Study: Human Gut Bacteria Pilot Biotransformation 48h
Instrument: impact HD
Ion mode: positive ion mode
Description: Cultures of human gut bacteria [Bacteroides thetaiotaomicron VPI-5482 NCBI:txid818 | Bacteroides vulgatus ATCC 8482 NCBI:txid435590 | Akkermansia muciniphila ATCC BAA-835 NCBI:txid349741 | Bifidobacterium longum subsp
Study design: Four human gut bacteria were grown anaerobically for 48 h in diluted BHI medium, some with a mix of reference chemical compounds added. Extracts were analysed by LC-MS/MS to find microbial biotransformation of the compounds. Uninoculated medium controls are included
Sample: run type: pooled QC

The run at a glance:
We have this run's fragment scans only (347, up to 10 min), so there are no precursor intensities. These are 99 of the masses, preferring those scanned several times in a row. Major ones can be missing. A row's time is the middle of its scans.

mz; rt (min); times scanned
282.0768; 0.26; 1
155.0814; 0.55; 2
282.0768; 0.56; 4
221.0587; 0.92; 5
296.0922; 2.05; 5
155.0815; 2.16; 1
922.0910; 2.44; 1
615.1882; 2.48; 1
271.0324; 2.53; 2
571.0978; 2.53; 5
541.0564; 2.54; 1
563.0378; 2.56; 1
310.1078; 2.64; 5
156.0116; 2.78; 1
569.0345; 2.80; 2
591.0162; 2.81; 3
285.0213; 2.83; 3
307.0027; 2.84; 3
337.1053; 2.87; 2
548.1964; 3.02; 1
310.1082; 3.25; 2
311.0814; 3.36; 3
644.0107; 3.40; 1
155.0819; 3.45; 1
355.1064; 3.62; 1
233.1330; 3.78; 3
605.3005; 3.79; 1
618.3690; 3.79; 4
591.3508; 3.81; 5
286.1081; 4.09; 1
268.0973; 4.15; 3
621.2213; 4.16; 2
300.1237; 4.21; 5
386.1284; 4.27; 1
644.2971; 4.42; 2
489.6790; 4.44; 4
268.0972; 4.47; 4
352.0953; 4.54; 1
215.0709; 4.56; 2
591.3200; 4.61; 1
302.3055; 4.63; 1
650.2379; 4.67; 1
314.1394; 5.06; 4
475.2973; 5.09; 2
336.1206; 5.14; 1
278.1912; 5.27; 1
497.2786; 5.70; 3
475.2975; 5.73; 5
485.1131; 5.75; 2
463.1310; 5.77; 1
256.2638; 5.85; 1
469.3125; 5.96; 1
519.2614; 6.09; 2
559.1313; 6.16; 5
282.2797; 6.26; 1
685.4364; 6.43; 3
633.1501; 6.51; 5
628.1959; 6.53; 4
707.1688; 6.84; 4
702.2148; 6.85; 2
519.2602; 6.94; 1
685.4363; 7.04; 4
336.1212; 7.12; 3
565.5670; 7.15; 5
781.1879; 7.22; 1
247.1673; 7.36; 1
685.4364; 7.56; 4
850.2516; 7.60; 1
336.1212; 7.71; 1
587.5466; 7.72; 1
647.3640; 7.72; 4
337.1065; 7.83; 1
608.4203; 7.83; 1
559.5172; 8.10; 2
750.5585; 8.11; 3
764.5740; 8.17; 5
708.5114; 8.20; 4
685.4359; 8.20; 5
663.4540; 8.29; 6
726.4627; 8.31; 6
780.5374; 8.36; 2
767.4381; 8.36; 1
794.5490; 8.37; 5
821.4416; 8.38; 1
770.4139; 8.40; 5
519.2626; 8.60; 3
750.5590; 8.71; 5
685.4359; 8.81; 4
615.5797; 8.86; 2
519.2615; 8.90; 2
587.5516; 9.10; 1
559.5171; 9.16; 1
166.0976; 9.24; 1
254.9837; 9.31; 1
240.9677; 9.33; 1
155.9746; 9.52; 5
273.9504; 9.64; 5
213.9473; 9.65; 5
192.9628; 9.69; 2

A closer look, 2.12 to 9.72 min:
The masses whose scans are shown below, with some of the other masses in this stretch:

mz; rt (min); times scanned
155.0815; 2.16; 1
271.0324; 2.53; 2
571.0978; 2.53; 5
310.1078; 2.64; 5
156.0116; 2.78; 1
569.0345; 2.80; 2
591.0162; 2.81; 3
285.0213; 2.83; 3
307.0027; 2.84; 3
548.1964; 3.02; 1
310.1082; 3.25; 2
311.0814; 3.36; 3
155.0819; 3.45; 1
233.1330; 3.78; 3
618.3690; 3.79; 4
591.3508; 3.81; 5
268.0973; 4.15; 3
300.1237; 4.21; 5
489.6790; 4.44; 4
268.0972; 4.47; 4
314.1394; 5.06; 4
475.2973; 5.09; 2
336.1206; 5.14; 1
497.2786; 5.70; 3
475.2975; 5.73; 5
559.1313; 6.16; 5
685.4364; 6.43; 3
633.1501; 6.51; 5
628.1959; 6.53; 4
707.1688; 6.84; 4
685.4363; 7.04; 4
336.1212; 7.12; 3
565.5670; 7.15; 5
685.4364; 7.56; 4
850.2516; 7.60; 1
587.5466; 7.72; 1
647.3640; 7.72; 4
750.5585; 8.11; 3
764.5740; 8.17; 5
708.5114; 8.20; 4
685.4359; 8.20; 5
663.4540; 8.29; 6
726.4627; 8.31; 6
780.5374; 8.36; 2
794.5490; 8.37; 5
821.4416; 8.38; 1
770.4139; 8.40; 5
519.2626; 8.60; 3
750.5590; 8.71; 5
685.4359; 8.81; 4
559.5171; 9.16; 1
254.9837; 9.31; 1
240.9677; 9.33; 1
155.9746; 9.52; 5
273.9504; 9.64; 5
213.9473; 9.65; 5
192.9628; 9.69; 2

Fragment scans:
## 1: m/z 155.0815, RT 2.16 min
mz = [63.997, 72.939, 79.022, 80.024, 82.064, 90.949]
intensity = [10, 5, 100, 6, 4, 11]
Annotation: C7H11N2O2+; most likely C7H10N2O2 as [M+H]+. No structure assigned. Much of the strong signal is not assigned to this ion.

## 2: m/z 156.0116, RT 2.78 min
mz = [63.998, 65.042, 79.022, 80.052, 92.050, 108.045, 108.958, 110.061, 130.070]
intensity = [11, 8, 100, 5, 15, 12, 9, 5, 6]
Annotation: Composition C6H6NO2S+; not identified further. Much of the strong signal is not assigned to this ion.

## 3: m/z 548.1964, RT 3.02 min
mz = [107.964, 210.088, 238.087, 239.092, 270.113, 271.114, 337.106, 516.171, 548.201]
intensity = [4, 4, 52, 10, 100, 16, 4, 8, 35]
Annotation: Formula: undetermined. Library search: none.

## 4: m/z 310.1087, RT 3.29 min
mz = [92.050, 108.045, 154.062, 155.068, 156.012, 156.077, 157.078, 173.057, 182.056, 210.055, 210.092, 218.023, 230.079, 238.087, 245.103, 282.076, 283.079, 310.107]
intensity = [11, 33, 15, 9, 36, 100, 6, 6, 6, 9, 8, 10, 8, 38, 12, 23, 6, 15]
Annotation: Mass differences fit C2H4 to 282.076. Fragments with one fitting formula: 92.050 C6H6N+. Formula: undetermined. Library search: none.

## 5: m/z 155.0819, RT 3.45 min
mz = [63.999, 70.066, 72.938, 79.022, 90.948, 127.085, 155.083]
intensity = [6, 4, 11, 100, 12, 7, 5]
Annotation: C7H11N2O2+; most likely C7H10N2O2 as [M+H]+. No structure assigned. Much of the strong signal is not assigned to this ion.

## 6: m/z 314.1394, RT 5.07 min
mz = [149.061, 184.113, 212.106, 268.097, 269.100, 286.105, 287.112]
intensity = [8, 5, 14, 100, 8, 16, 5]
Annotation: Coumarin 314, CCOC(=O)c1cc2cc3c4c(c2oc1=O)CCCN4CCC3 or a close isomer (C18H19NO4, [M+H]+). Estimated probability 0.94. Class: Coumarins and derivatives.
Peaks: 149.061 C9H9O2+; 184.113 C13H14N+; 212.106 C14H14NO+; 268.097 C16H14NO3+ (C2H6O lost)
Possible structures for C18H19NO4 [M+H]+ (probability): 0.48 Coumarin 314, CCOC(=O)c1cc2cc3c4c(c2oc1=O)CCCN4CCC3; 0.52 something else

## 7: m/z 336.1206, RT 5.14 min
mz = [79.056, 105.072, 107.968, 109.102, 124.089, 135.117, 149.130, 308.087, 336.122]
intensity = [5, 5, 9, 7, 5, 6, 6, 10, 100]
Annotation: Comes out with scan 6, and together they fit one molecule, C18H19NO4, as [M+H]+ there and [M+Na]+ here. So this ion is probably C18H19NNaO4+.

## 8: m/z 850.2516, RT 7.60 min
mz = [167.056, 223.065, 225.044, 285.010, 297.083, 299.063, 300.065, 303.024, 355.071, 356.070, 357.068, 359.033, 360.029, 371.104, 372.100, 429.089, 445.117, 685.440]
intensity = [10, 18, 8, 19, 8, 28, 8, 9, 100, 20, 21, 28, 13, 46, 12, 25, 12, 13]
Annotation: Reads as siloxane background ion. Estimated probability 0.95.

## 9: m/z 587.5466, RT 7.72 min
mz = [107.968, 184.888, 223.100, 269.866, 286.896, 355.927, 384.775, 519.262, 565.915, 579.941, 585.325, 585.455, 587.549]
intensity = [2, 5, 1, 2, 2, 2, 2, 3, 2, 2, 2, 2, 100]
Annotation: Reads as inorganic or metal-containing ion. A better scan would help confirm this. Estimated probability 0.78.

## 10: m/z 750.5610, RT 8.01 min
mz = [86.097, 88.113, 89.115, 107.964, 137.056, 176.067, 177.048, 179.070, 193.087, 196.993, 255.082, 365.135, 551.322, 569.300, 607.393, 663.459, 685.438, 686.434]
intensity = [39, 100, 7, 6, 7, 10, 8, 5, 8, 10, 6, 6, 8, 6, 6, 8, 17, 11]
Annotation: Fragments with one fitting formula: 88.113 C5H14N+, 86.097 C5H12N+. Possible markers: 86.097 (leucine or isoleucine immonium). Formula: undetermined. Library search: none.

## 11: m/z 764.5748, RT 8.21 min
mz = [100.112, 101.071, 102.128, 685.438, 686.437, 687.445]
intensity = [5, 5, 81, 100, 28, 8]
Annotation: Fragments with one fitting formula: 102.128 C6H16N+, 101.071 C4H9N2O+. Formula: undetermined. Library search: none.

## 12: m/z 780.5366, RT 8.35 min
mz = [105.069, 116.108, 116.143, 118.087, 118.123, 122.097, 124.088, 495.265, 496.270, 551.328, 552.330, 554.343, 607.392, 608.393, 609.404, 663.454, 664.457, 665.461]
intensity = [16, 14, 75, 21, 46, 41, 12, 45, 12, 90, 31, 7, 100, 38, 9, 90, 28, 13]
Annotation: Fragments with one fitting formula: 122.097 C8H12N+, 118.123 C6H16NO+, 118.087 C5H12NO2+, 116.143 C7H18N+. Formula: undetermined. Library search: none.

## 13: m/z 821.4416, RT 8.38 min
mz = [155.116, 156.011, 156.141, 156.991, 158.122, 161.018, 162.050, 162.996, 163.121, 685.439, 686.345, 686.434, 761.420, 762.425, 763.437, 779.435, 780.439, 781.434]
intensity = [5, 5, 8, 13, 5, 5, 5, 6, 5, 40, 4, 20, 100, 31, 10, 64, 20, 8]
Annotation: Mass differences fit C2H2O to 779.435, C2H4O2 to 761.420. Formula: undetermined. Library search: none.

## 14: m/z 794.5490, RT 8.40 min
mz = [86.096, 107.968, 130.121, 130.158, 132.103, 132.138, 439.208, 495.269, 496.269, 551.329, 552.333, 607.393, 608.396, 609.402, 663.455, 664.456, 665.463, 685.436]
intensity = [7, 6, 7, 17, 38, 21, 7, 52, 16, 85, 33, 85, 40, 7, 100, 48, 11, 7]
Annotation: Fragments with one fitting formula: 132.138 C7H18NO+, 86.096 C5H12N+. Formula: undetermined. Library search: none.

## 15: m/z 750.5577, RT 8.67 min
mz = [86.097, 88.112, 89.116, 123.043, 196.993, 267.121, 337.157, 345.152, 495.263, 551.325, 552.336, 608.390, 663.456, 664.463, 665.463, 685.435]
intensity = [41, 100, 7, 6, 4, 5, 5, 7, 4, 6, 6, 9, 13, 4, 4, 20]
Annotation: Fragments with one fitting formula: 88.112 C5H14N+, 86.097 C5H12N+. Possible markers: 86.097 (leucine or isoleucine immonium). Formula: undetermined. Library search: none.

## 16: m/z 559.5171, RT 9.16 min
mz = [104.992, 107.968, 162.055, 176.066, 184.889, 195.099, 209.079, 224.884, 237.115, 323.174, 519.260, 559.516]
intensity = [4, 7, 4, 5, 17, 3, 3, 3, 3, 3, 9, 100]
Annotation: Reads as inorganic or metal-containing ion. A better scan would help confirm this. Estimated probability 0.76.

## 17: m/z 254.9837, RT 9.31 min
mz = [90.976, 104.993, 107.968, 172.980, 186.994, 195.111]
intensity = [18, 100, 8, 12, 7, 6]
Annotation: Probably not a sample metabolite as such: salt cluster ion, C5H7O6Na4+. Estimated probability 0.97.

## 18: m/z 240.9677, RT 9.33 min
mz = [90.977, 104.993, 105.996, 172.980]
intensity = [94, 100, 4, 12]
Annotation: Probably not a sample metabolite as such: salt cluster ion, C4H5O6Na4+. Estimated probability 0.97.

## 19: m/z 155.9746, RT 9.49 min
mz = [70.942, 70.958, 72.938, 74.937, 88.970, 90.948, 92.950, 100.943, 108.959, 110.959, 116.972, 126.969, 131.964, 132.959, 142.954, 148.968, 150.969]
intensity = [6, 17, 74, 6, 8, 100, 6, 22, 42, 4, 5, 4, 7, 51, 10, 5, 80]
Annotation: Reads as inorganic or metal-containing ion. Estimated probability 0.80.

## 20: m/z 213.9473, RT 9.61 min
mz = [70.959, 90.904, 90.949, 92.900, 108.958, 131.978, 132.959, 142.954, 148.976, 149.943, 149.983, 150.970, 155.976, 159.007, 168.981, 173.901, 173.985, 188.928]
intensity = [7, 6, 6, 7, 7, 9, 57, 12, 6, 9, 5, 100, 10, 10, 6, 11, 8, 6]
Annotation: Reads as inorganic or metal-containing ion. Estimated probability 0.80.

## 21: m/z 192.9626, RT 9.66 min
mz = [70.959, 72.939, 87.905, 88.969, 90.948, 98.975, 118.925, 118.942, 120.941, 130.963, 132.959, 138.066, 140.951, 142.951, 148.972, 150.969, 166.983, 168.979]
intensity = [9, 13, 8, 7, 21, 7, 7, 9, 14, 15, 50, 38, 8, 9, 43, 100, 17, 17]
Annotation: Reads as inorganic or metal-containing ion. A better scan would help confirm this. Estimated probability 0.78.

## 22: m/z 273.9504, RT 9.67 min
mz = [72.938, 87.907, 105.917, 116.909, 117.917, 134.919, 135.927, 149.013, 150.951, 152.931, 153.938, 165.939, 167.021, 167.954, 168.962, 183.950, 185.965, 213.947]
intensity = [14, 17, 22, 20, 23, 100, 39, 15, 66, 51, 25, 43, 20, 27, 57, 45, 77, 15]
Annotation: Reads as inorganic or metal-containing ion. Estimated probability 0.80.

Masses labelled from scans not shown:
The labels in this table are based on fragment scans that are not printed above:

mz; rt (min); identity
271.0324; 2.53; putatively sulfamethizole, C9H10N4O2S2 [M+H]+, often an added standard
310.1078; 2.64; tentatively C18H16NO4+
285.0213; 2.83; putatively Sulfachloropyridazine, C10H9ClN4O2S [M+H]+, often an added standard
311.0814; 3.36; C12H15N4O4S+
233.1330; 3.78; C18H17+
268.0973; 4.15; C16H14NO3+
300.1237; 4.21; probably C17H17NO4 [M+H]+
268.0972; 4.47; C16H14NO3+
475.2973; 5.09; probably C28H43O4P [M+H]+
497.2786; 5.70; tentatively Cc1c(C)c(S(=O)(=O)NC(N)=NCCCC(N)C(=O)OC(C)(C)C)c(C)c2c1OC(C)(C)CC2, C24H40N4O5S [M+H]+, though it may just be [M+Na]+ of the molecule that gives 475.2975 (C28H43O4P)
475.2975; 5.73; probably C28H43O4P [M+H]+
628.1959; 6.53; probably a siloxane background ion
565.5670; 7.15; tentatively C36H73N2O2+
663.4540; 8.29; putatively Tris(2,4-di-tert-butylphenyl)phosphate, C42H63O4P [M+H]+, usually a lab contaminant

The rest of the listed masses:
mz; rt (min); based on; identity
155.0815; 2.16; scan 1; probably C7H10N2O2 [M+H]+ (the spectrum may be mixed)
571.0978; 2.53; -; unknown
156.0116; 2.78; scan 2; probably C6H6NO2S+ (the spectrum may be mixed)
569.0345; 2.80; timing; probably [2M+H]+ of the molecule that gives 285.0213 (putatively Sulfachloropyridazine), often an added standard
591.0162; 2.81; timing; probably [2M+Na]+ of the molecule that gives 285.0213 (putatively Sulfachloropyridazine), often an added standard
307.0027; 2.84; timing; probably [M+Na]+ of the molecule that gives 285.0213 (putatively Sulfachloropyridazine), often an added standard
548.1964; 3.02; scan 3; unknown
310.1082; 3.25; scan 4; unknown
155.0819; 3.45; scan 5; probably C7H10N2O2 [M+H]+ (the spectrum may be mixed)
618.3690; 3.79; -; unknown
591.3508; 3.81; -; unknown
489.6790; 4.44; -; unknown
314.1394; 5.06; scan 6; Coumarin 314 or an isomer, C18H19NO4 [M+H]+, usually a lab contaminant
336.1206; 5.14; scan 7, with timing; probably [M+Na]+ of the molecule that gives 314.1394 (Coumarin 314 or an isomer), usually a lab contaminant
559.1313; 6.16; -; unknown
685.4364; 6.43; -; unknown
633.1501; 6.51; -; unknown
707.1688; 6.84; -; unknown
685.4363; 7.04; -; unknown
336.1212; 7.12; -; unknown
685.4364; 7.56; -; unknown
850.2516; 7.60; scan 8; probably a siloxane background ion
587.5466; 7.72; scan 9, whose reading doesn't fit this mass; unknown
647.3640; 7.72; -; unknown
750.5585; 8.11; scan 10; unknown
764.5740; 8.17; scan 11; unknown
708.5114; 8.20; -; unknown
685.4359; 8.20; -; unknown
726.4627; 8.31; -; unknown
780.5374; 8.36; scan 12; unknown
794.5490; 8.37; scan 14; unknown
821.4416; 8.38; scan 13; unknown
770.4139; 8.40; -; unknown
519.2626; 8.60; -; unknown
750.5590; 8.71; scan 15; unknown
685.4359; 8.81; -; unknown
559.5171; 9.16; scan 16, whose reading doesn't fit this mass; unknown
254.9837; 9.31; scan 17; probably a salt cluster ion
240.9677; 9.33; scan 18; probably a salt cluster ion
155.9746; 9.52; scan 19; probably an inorganic or metal-containing ion
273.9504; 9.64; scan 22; probably an inorganic or metal-containing ion
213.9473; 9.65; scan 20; probably an inorganic or metal-containing ion
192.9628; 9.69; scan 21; probably an inorganic or metal-containing ion

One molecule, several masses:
- At 2.83 min, 4 masses probably come from one molecule, putatively Sulfachloropyridazine (C10H9ClN4O2S), often an added standard: 285.0213 [M+H]+, 307.0027 [M+Na]+, 569.0345 [2M+H]+ and 591.0162 [2M+Na]+.
- At 5.06 min, 2 masses probably come from one molecule, Coumarin 314 or an isomer (C18H19NO4), usually a lab contaminant: 314.1394 [M+H]+ and 336.1206 [M+Na]+.